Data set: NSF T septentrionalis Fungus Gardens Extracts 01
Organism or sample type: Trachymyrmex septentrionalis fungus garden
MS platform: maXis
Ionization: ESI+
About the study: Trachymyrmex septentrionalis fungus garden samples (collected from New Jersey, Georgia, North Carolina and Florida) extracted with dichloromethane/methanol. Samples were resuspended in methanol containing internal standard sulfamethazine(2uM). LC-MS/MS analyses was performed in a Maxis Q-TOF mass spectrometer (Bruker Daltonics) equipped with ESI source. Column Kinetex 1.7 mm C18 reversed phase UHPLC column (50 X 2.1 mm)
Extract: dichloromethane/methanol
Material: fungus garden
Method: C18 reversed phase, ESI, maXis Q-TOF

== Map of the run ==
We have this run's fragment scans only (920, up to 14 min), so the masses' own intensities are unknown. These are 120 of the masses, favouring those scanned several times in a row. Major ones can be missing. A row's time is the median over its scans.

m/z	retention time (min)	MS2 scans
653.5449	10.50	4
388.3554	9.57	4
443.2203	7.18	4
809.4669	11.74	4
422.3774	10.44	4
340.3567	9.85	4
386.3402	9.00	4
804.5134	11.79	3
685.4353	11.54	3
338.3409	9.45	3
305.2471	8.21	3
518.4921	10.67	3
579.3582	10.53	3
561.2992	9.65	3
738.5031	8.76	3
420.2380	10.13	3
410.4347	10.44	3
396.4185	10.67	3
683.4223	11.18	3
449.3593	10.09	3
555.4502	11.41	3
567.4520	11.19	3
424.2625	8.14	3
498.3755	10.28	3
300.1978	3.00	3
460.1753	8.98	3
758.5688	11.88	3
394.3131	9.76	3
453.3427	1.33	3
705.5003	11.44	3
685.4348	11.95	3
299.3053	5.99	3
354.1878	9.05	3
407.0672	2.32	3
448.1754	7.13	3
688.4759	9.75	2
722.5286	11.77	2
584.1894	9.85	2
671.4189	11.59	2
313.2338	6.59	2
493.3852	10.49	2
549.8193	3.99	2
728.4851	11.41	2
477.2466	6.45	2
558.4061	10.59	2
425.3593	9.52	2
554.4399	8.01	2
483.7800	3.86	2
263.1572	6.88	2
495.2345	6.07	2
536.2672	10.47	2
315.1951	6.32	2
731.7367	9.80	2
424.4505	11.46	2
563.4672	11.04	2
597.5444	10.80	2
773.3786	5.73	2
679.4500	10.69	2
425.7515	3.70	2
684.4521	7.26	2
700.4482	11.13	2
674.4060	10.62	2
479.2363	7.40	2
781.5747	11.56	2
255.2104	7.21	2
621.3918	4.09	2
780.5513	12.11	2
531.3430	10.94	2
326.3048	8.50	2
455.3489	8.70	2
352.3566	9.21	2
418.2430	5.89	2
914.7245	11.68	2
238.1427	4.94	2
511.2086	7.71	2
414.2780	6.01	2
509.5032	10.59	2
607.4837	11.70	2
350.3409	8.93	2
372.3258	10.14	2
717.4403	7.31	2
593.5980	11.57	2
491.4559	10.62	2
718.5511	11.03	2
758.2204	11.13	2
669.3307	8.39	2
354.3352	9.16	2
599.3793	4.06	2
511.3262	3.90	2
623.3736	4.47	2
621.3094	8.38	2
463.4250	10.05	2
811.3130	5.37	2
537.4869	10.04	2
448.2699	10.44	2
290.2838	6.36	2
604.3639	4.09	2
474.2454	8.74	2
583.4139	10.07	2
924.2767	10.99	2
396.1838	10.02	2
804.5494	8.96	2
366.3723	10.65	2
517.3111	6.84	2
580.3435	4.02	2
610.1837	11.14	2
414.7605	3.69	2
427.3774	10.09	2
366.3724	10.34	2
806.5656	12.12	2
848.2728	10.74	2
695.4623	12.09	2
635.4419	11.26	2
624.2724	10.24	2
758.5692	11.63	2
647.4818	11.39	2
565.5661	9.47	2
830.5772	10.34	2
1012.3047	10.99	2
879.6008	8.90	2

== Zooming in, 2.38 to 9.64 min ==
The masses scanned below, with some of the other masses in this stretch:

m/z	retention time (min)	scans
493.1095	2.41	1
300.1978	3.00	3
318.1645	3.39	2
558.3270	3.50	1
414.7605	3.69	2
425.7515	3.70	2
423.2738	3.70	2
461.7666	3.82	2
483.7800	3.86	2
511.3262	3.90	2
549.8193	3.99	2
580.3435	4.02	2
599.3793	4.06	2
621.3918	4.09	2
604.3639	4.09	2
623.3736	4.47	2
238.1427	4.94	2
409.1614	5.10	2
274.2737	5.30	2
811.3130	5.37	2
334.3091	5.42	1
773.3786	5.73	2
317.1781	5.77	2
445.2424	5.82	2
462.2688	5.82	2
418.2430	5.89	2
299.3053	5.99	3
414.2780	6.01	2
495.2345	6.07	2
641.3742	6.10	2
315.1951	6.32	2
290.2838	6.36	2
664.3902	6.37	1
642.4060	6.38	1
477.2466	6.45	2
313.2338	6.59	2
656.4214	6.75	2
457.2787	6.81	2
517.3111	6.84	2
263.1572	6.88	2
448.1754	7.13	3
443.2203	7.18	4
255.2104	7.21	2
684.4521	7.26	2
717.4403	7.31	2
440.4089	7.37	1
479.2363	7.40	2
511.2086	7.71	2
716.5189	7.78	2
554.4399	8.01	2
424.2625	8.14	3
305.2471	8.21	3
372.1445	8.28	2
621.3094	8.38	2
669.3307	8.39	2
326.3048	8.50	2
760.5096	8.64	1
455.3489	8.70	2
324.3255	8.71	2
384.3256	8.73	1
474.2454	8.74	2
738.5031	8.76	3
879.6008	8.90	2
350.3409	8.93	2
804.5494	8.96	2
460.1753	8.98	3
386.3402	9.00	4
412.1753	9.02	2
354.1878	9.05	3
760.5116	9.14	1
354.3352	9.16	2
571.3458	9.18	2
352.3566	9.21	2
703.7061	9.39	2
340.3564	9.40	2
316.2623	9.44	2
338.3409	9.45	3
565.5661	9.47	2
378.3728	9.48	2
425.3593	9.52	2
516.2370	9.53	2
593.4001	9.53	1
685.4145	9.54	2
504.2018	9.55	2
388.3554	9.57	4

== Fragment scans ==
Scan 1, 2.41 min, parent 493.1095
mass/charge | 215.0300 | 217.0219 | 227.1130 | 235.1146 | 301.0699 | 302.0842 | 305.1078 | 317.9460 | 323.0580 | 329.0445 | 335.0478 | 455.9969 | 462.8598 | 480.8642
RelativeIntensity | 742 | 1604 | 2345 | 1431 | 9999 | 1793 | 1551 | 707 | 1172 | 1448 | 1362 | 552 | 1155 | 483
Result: Tentative formulas, best first: C22H25N2O7S2+ 0.12.

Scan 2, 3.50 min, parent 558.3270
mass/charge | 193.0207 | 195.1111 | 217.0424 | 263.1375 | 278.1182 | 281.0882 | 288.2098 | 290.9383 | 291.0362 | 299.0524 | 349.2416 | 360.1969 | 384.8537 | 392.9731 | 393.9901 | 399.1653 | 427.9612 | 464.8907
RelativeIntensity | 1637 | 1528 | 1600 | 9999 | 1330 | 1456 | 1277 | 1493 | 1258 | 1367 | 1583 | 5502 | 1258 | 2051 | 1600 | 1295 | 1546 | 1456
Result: Best ion formula, uncertain: C29H44N5O6+.

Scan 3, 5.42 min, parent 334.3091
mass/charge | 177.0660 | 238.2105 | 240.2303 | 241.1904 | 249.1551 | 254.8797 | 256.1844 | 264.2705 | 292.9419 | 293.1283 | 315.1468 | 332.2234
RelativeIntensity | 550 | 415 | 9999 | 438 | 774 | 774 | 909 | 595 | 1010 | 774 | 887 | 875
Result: Best ion formula, uncertain: C22H40NO+. A better scan would help confirm this.

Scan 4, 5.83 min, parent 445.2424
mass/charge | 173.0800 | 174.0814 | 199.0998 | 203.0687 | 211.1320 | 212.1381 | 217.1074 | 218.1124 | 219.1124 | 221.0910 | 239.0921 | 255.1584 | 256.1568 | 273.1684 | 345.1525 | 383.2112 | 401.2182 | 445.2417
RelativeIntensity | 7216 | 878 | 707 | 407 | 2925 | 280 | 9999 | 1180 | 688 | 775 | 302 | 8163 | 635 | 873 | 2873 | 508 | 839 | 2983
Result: Ion formula C22H37O9+; adduct and structure open. Another ion of the same compound would help confirm this. Confidence 0.93.
Peaks:
m/z 173.0800 C8H13O4+
m/z 211.1320 C12H19O3+
m/z 217.1074 C10H17O5+
m/z 255.1584 C14H23O4+
m/z 273.1684 C14H25O5+
m/z 345.1525 C16H25O8+
m/z 401.2182 C20H33O8+
m/z 445.2417 precursor

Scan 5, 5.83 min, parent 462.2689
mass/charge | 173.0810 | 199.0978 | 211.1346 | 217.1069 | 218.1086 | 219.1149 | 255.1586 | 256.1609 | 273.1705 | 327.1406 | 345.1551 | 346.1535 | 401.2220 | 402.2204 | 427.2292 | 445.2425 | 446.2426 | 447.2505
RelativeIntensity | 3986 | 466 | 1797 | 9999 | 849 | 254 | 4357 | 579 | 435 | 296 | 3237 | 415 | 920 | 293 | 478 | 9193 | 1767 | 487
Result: C22H40NO9+; most likely C22H36O9 as [M+NH4]+. No structure assigned. Confidence 0.94.
Peaks:
m/z 173.0810 C8H13O4+
m/z 211.1346 C15H17N+•
m/z 217.1069 C10H17O5+
m/z 255.1586 C14H23O4+
m/z 273.1705 C14H25O5+
m/z 345.1551 C16H25O8+
m/z 445.2425 C22H37O9+

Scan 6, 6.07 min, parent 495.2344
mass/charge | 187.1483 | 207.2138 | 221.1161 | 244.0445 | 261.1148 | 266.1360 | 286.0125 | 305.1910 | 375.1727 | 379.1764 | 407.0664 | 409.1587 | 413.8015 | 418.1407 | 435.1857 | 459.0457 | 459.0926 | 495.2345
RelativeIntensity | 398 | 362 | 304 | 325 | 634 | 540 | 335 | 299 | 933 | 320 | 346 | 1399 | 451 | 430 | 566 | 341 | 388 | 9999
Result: Best ion formula, uncertain: C27H36NaO7+.

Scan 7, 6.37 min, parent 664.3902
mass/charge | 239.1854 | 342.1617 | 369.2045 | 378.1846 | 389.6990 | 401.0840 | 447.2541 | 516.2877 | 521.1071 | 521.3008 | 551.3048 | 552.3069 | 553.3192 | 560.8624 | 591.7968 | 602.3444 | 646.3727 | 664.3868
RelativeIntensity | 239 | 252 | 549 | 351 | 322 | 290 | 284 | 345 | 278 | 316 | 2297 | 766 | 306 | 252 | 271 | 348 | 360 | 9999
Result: Best ion formula, uncertain: C31H55N5NaO9+. A better scan would help confirm this. Confidence 0.80.
Candidates for C31H55N5O9 [M+Na]+, with the chance of each:
Stephensiolide D, CCCCCCCCCC(=O)NC1C(=O)NC(CO)C(=O)NC(CO)C(=O)NC(C(C)C)C(=O)NC(C(C)CC)C(=O)OC1C, p=0.26
CCCCCCC1OC(=O)CN=C(O)C(C(C)O)N=C(O)C(CO)N=C(O)C(C(C)C)N=C(O)C(CC(C)C)N(C)C(=O)C1C, p=0.06
CCCCCCC1OC(=O)CNC(=O)C(C(C)O)NC(=O)C(CO)NC(=O)C(C(C)CC)NC(=O)C(CC(C)C)NC(=O)C1C, p=0.04
something else, p=0.64
Peaks:
m/z 369.2045 C21H30NaO4+
m/z 378.1846 C13H29N3NaO8+
m/z 516.2877 C22H43N3NaO9+
m/z 553.3192 C25H46N4NaO8+
m/z 664.3868 precursor

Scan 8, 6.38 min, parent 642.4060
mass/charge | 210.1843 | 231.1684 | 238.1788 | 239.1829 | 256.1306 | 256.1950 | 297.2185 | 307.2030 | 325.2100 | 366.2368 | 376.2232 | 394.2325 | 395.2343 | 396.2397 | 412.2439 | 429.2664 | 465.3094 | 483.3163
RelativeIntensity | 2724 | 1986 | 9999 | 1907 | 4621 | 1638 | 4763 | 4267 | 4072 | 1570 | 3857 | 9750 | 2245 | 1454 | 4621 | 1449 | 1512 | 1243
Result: [M+H]+ of C31H55N5O9; a weak lead is Stephensiolide D, CCCCCCCCCC(=O)NC1C(=O)NC(CO)C(=O)NC(CO)C(=O)NC(C(C)C)C(=O)NC(C(C)CC)C(=O)OC1C or something close to it. Confidence 0.51.
Candidates for C31H55N5O9 [M+H]+, with the chance of each:
Stephensiolide D, CCCCCCCCCC(=O)NC1C(=O)NC(CO)C(=O)NC(CO)C(=O)NC(C(C)C)C(=O)NC(C(C)CC)C(=O)OC1C, p=0.35
something else, p=0.65
Peaks:
m/z 210.1843 C13H24NO+
m/z 297.2185 C19H27N3+•
m/z 307.2030 C20H25N3+•
m/z 366.2368 C19H32N3O4+
m/z 376.2232 C20H30N3O4+
m/z 394.2325 C20H32N3O5+
m/z 412.2439 C20H34N3O6+
m/z 465.3094 C29H41N2O3+
m/z 483.3163 C24H43N4O6+

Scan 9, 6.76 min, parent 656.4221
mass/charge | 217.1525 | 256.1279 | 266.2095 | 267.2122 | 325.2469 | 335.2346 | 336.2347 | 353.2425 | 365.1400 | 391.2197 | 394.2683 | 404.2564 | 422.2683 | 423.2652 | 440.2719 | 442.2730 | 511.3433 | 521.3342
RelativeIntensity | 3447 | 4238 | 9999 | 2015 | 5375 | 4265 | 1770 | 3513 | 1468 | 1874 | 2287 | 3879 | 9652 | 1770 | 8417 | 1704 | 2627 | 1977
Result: C32H58N5O9+; most likely C32H57N5O9 as [M+H]+. No structure assigned. Confidence 0.95.
Candidates for C32H57N5O9 [M+H]+, with the chance of each:
Stephensiolide G, CCCCCCCCCCCC(=O)NC1C(=O)NC(CO)C(=O)NC(CO)C(=O)NC(C(C)C)C(=O)NC(C(C)C)C(=O)OC1C, p=0.18
something else, p=0.82
Peaks:
m/z 256.1279 C11H18N3O4+
m/z 266.2095 C14H26N4O+•
m/z 335.2346 C22H29N3+•
m/z 353.2425 C19H33N2O4+
m/z 394.2683 C21H36N3O4+
m/z 404.2564 C24H36O5+•
m/z 440.2719 C17H38N5O8+
m/z 521.3342 C27H45N4O6+

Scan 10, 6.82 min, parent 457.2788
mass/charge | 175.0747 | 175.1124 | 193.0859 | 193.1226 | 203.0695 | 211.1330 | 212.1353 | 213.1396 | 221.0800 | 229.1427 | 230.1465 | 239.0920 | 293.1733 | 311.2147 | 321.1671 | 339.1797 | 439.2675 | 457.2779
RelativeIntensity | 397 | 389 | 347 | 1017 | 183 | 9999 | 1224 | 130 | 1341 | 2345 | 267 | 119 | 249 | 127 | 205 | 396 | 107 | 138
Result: Ion formula C24H41O8+; adduct and structure open. Confidence 0.97.
Peaks:
m/z 193.1226 C12H17O2+
m/z 211.1330 C12H19O3+
m/z 221.0800 C12H13O4+
m/z 229.1427 C12H21O4+
m/z 457.2779 precursor

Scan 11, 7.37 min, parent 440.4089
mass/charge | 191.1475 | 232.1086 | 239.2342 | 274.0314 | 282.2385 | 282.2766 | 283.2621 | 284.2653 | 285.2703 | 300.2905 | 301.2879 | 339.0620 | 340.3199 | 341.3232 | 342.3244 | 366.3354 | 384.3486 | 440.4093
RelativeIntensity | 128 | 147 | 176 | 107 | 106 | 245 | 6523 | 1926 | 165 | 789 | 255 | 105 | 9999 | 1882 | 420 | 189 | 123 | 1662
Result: C27H54NO3+; most likely C27H53NO3 as [M+H]+. No structure assigned. Confidence 0.96.
Candidates for C27H53NO3 [M+H]+, with the chance of each:
CCCCCCCCCCCCCCCC(=O)OCCN1C(C)(C)CC(O)CC1(C)C (in silico), p=0.21
something else, p=0.79
Peaks:
m/z 283.2621 C18H35O2+
m/z 300.2905 C18H38NO2+
m/z 340.3199 C21H42NO2+
m/z 440.4093 precursor

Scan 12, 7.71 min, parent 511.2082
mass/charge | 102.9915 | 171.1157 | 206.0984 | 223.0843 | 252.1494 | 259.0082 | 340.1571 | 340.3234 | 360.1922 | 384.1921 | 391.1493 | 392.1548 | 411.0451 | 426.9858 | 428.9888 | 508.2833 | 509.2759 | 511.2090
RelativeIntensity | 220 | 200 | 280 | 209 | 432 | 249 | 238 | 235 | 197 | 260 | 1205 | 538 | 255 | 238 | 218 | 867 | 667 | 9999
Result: Best ion formula, uncertain: C30H32NaO6+.

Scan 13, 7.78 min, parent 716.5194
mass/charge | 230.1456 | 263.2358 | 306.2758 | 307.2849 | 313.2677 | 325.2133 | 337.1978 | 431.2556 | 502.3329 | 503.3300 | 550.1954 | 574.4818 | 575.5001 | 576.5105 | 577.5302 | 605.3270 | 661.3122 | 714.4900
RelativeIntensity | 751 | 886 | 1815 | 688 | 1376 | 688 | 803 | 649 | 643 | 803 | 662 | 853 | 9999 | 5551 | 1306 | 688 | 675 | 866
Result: Lipid: PE 34:2 (C39H74NO8P, [M+H]+).
Peaks:
m/z 263.2358 C18H31O+
m/z 325.2133 C15H34O5P+
m/z 431.2556 C22H40O6P+
m/z 574.4818 C36H64NO4+
m/z 575.5001 C37H67O4+
m/z 576.5105 C33H71NO4P+

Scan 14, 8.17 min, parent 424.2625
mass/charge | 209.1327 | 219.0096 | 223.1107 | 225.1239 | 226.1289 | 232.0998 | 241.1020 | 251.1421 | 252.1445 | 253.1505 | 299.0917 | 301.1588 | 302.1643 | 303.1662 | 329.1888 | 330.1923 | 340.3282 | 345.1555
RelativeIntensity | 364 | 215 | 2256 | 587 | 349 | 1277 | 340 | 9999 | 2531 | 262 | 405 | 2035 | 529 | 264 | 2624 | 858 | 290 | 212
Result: C30H34NO+; most likely C30H30O as [M+NH4]+. No structure assigned. Confidence 0.93.
Candidates for C30H30O [M+NH4]+, with the chance of each:
2,4,6-tris(1-phenylethyl)phenol, CC(c1ccccc1)c1cc(C(C)c2ccccc2)c(O)c(C(C)c2ccccc2)c1, p=0.29
2,3,6-tris(1-phenylethyl)phenol, CC(c1ccccc1)c1ccc(C(C)c2ccccc2)c(C(C)c2ccccc2)c1O, p=0.08
2,4,5-tris(1-phenylethyl)phenol, CC(c1ccccc1)c1cc(C(C)c2ccccc2)c(C(C)c2ccccc2)cc1O, p=0.07
something else, p=0.56
Peaks:
m/z 223.1107 C16H15O+
m/z 251.1421 C18H19O+
m/z 301.1588 C22H21O+
m/z 329.1888 C24H25O+

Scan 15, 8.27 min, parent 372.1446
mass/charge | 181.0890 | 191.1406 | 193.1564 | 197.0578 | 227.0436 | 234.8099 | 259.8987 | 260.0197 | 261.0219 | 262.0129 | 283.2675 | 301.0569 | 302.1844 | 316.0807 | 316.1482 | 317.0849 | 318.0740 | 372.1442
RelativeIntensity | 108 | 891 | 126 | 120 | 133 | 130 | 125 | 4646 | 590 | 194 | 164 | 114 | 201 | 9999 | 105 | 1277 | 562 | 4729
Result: C21H26NOS2+; most likely C21H25NOS2 as [M+H]+. No structure assigned. Confidence 0.93.
Candidates for C21H25NOS2 [M+H]+, with the chance of each:
CC(C)(C)c1cc(Sc2nc3ccccc3s2)cc(C(C)(C)C)c1O (in silico), p=0.19
CC(C)(C)c1cc(Sc2nc3ccccc3s2)c(O)c(C(C)(C)C)c1 (in silico), p=0.04
something else, p=0.77
Peaks:
m/z 260.0197 C13H10NOS2+
m/z 316.0807 C17H18NOS2+
m/z 372.1442 precursor

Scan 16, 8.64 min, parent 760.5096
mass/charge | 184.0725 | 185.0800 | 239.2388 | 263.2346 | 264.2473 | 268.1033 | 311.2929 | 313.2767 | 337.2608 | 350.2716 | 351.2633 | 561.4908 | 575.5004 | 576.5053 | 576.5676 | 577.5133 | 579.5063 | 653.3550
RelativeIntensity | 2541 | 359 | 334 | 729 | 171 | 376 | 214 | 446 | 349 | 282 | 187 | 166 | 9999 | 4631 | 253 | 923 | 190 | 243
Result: Level 3: PS 34:2 | C40H74NO10P | [M+H]+. Sum composition; the individual chains are not resolved.
Peaks:
m/z 575.5004 C37H67O4+

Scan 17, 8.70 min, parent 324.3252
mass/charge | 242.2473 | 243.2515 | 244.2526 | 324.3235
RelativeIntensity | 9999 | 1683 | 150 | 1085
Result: C21H42NO+; most likely C21H41NO as [M+H]+. No structure assigned. Confidence 0.96.
Candidates for C21H41NO [M+H]+, with the chance of each:
CCCCCCCCCCCCCCC(=O)NC1CCCCC1 (in silico), p=0.10
something else, p=0.90
Peaks:
m/z 242.2473 C15H32NO+
m/z 324.3235 precursor

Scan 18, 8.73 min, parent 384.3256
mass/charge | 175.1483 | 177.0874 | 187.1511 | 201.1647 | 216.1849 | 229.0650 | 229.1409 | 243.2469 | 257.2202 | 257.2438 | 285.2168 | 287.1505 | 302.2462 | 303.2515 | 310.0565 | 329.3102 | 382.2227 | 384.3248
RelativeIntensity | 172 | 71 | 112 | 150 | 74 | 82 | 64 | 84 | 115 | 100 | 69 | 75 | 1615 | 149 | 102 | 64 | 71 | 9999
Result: Ion formula C26H42NO+; adduct and structure open. Confidence 0.92.
Candidates for C26H41NO [M+H]+, with the chance of each:
C=CC1(C)CCC=C2C1CCC1C(C)(C(=O)NC3CCCCC3)CCCC21C, p=0.07
C=CC1(C)CC=C2C(CCC3C(C)(C(=O)NC4CCCCC4)CCCC23C)C1, p=0.06
something else, p=0.87
Peaks:
m/z 175.1483 C13H19+
m/z 302.2462 C20H32NO+
m/z 384.3248 precursor

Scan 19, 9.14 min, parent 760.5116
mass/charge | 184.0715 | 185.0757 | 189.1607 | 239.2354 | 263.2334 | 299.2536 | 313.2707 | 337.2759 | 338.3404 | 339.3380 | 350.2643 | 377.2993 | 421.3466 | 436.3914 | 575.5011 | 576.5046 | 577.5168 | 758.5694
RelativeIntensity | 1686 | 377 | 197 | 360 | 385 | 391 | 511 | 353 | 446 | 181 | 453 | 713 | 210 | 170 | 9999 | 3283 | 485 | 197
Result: Fragments are those of a phosphatidylserine. Mass fits PS 34:2, C40H74NO10P, as [M+H]+.
Peaks:
m/z 338.3404 C22H44NO+
m/z 575.5011 C37H67O4+
m/z 577.5168 C37H69O4+

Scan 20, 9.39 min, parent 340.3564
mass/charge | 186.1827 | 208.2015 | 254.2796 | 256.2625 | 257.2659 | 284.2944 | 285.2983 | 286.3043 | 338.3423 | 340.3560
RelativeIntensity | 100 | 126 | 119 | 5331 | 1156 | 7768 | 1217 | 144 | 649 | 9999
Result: C22H46NO+; most likely C22H45NO as [M+H]+. No structure assigned. Confidence 0.98.
Peaks:
m/z 256.2625 C16H34NO+
m/z 284.2944 C18H38NO+
m/z 340.3560 precursor

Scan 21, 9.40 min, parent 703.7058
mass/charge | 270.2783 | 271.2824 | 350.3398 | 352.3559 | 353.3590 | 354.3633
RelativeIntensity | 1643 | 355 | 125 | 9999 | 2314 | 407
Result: Best ion formula, uncertain: C46H91N2O2+. Another ion of the same compound would help confirm this. Confidence 0.61.
Peaks:
m/z 270.2783 C17H36NO+
m/z 352.3559 C23H46NO+

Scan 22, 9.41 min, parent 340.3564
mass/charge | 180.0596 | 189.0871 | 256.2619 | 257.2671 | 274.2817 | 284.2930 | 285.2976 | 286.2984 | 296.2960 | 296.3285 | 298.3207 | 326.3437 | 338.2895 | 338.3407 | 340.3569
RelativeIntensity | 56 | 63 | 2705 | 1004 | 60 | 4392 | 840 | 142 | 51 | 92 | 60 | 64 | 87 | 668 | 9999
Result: Best ion formula, uncertain: C22H46NO+. The call may need more than this one scan.

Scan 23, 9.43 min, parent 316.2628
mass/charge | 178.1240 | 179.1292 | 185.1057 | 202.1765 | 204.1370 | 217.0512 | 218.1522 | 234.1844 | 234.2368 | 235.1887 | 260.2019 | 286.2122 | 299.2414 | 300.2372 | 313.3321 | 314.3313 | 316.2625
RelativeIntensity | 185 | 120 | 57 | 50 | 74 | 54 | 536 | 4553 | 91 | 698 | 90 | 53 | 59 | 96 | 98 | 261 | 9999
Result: Tentative formulas, best first: C21H34NO+ 0.51.

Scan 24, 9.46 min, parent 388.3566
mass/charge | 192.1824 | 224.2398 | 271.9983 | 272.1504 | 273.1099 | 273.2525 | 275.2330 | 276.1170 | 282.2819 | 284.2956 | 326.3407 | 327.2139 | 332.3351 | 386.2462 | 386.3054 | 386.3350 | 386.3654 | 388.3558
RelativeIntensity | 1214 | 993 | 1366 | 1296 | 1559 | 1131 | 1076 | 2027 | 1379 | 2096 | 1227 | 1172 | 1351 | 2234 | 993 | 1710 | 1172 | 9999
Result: Ion formula C26H46NO+; adduct and structure open. A better scan would help confirm this. Some main peaks are unassigned, so the spectrum may be mixed.

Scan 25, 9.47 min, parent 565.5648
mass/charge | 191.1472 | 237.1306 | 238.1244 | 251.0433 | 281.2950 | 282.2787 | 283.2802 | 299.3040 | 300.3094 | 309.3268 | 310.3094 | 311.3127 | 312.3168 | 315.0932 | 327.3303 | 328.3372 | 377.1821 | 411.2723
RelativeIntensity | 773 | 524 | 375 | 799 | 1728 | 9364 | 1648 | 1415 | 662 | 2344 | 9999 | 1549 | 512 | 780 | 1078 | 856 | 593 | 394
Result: Best ion formula, uncertain: C36H73N2O2+. A better scan would help confirm this. Confidence 0.80.
Candidates for C36H72N2O2 [M+H]+, with the chance of each:
N-[2-(hexadecanoylamino)ethyl]octadecanamide, CCCCCCCCCCCCCCCCCC(=O)NCCNC(=O)CCCCCCCCCCCCCCC, p=0.14
N-[4-(hexadecanoylamino)butyl]hexadecanamide, CCCCCCCCCCCCCCCC(=O)NCCCCNC(=O)CCCCCCCCCCCCCCC, p=0.08
something else, p=0.78
Peaks:
m/z 281.2950 C18H37N2+
m/z 282.2787 C18H36NO+
m/z 299.3040 C18H39N2O+
m/z 309.3268 C20H41N2+
m/z 310.3094 C20H40NO+

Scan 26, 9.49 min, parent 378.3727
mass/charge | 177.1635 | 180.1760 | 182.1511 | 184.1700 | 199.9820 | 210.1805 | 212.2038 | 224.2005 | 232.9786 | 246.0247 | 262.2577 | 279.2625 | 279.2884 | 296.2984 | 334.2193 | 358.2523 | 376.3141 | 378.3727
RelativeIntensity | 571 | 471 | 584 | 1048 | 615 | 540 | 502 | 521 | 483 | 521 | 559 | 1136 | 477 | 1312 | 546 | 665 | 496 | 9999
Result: Ion formula C25H48NO+; adduct and structure open. A better scan would help confirm this.

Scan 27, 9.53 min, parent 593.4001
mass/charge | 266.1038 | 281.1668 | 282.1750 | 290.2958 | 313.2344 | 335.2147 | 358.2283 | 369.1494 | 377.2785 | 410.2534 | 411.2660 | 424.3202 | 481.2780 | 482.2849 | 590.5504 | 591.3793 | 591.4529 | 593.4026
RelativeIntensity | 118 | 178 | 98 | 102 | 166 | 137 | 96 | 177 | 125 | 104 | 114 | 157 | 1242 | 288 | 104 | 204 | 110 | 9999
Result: C32H58NaO8+; most likely C32H58O8 as [M+Na]+. No structure assigned. A better scan would help confirm this. Confidence 0.73.
Candidates for C32H58O8 [M+Na]+, with the chance of each:
tris(2-ethylhexyl) 2-acetyloxypropane-1,2,3-tricarboxylate, CCCCC(CC)COC(=O)CC(CC(=O)OCC(CC)CCCC)(OC(C)=O)C(=O)OCC(CC)CCCC, p=0.32
something else, p=0.68
Peaks:
m/z 313.2344 C16H34NaO4+
m/z 481.2780 C24H42NaO8+
m/z 593.4026 precursor

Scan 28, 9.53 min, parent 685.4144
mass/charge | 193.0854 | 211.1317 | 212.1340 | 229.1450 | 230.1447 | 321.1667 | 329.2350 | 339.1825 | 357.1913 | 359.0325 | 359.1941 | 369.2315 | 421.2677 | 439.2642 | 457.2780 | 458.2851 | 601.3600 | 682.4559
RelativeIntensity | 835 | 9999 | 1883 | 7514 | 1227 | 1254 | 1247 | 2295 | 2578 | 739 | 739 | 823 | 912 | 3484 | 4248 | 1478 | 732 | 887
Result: Best ion formula, uncertain: C36H61O12+. A better scan would help confirm this.

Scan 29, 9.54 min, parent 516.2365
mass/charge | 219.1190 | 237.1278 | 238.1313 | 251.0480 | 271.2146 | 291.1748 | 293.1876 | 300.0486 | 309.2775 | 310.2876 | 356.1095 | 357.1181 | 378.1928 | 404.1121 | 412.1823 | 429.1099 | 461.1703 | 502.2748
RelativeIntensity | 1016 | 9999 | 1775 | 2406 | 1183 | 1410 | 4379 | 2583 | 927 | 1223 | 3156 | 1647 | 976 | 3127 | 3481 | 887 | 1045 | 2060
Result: Tentative formulas, best first: C23H38N3O8S+ 0.14.

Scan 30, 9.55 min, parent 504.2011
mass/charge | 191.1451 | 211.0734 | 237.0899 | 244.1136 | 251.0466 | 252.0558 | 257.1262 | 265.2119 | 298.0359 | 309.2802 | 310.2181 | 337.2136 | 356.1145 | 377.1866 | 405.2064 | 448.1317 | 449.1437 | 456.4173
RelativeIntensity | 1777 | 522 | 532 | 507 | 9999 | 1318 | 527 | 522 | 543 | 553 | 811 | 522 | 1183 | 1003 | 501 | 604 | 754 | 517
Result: Tentative formulas, best first: C21H34N3O9S+ 0.12.

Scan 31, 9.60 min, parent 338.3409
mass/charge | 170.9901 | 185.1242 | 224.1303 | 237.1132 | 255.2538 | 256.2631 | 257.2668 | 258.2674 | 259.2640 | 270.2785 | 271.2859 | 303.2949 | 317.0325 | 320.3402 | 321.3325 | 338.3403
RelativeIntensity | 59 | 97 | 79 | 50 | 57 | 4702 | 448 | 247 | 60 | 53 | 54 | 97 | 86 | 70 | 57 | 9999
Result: [M+H]+ of C22H43NO; a weak lead is N-cyclohexylhexadecanamide, CCCCCCCCCCCCCCCC(=O)NC1CCCCC1 or something close to it. A better scan would help confirm this. Confidence 0.67.
Peaks:
m/z 256.2631 C16H34NO+
m/z 338.3403 precursor

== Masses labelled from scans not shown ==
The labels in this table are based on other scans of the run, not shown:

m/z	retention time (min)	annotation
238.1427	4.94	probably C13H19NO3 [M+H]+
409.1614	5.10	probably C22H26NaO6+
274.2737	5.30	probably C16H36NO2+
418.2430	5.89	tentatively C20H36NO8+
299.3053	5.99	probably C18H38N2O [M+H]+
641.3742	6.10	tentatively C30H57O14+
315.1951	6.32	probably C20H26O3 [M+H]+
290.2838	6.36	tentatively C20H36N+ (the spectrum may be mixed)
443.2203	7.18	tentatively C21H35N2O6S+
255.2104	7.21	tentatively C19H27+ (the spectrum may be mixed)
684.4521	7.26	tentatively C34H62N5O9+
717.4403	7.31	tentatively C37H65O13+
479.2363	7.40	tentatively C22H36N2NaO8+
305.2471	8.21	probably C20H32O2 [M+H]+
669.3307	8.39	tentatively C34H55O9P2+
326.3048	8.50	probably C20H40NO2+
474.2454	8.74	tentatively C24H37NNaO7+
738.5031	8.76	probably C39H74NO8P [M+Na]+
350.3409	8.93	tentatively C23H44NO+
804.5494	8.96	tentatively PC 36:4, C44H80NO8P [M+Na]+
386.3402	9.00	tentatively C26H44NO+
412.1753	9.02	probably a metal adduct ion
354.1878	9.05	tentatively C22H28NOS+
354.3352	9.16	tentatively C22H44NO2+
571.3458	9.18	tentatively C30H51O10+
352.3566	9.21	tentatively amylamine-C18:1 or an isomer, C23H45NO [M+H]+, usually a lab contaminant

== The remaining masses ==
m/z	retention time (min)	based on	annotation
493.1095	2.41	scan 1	not assigned
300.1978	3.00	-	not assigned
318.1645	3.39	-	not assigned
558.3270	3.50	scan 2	tentatively C29H44N5O6+
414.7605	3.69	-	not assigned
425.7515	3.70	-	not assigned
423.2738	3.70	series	likely an ethoxylated polymer, one of a series 44.026 Da apart in neutral mass
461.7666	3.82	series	likely an ethoxylated polymer, one of a series 44.026 Da apart in neutral mass
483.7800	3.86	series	likely an ethoxylated polymer, one of a series 44.026 Da apart in neutral mass
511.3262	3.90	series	likely an ethoxylated polymer, one of a series 44.026 Da apart in neutral mass
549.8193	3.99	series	likely an ethoxylated polymer, one of a series 44.026 Da apart in neutral mass
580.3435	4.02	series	likely an ethoxylated polymer, one of a series 44.026 Da apart in neutral mass
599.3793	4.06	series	likely an ethoxylated polymer, one of a series 44.026 Da apart in neutral mass
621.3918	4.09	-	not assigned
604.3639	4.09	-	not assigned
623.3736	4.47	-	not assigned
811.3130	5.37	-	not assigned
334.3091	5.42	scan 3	tentatively C22H40NO+
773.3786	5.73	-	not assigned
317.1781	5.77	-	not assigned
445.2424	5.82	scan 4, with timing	probably [M+H]+ of the molecule that gives 462.2688 (C22H36O9)
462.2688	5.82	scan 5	probably C22H36O9 [M+NH4]+
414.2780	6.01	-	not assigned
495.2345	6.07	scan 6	tentatively C27H36NaO7+
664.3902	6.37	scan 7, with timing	probably [M+Na]+ of the molecule that gives 642.4060 (tentatively Stephensiolide D or an isomer)
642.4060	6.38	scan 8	tentatively Stephensiolide D or an isomer, C31H55N5O9 [M+H]+
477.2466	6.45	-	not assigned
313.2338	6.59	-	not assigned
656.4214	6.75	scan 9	probably C32H57N5O9 [M+H]+
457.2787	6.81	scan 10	C24H41O8+
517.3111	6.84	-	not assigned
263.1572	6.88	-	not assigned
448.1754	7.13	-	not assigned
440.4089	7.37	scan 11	probably C27H53NO3 [M+H]+
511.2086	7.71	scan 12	tentatively C30H32NaO6+
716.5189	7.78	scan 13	PE 34:2, C39H74NO8P [M+H]+
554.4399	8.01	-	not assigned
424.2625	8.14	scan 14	probably C30H30O [M+NH4]+
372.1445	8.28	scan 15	probably C21H25NOS2 [M+H]+
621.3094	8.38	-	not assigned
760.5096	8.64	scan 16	PS 34:2, C40H74NO10P [M+H]+
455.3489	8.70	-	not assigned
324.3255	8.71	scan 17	probably C21H41NO [M+H]+
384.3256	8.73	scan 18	C26H42NO+
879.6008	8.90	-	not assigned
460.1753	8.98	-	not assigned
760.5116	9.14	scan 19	PS 34:2, C40H74NO10P [M+H]+
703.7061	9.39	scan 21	tentatively C46H91N2O2+
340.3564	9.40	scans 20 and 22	probably C22H45NO [M+H]+
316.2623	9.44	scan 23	not assigned
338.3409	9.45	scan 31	tentatively N-cyclohexylhexadecanamide or an isomer, C22H43NO [M+H]+, usually a lab contaminant
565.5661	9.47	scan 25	tentatively C36H73N2O2+
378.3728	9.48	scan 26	probably C25H48NO+
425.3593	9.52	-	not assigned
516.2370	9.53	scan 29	not assigned
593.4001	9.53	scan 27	probably C32H58O8 [M+Na]+
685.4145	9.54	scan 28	tentatively C36H61O12+
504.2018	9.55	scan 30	not assigned
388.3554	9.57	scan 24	probably C26H46NO+ (the spectrum may be mixed)

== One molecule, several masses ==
- At 5.82 min, 2 masses probably come from one molecule, C22H36O9: 462.2688 [M+NH4]+ and 445.2424 [M+H]+.
- At 6.38 min, 2 masses probably come from one molecule, tentatively Stephensiolide D or an isomer (C31H55N5O9): 642.4060 [M+H]+ and 664.3902 [M+Na]+.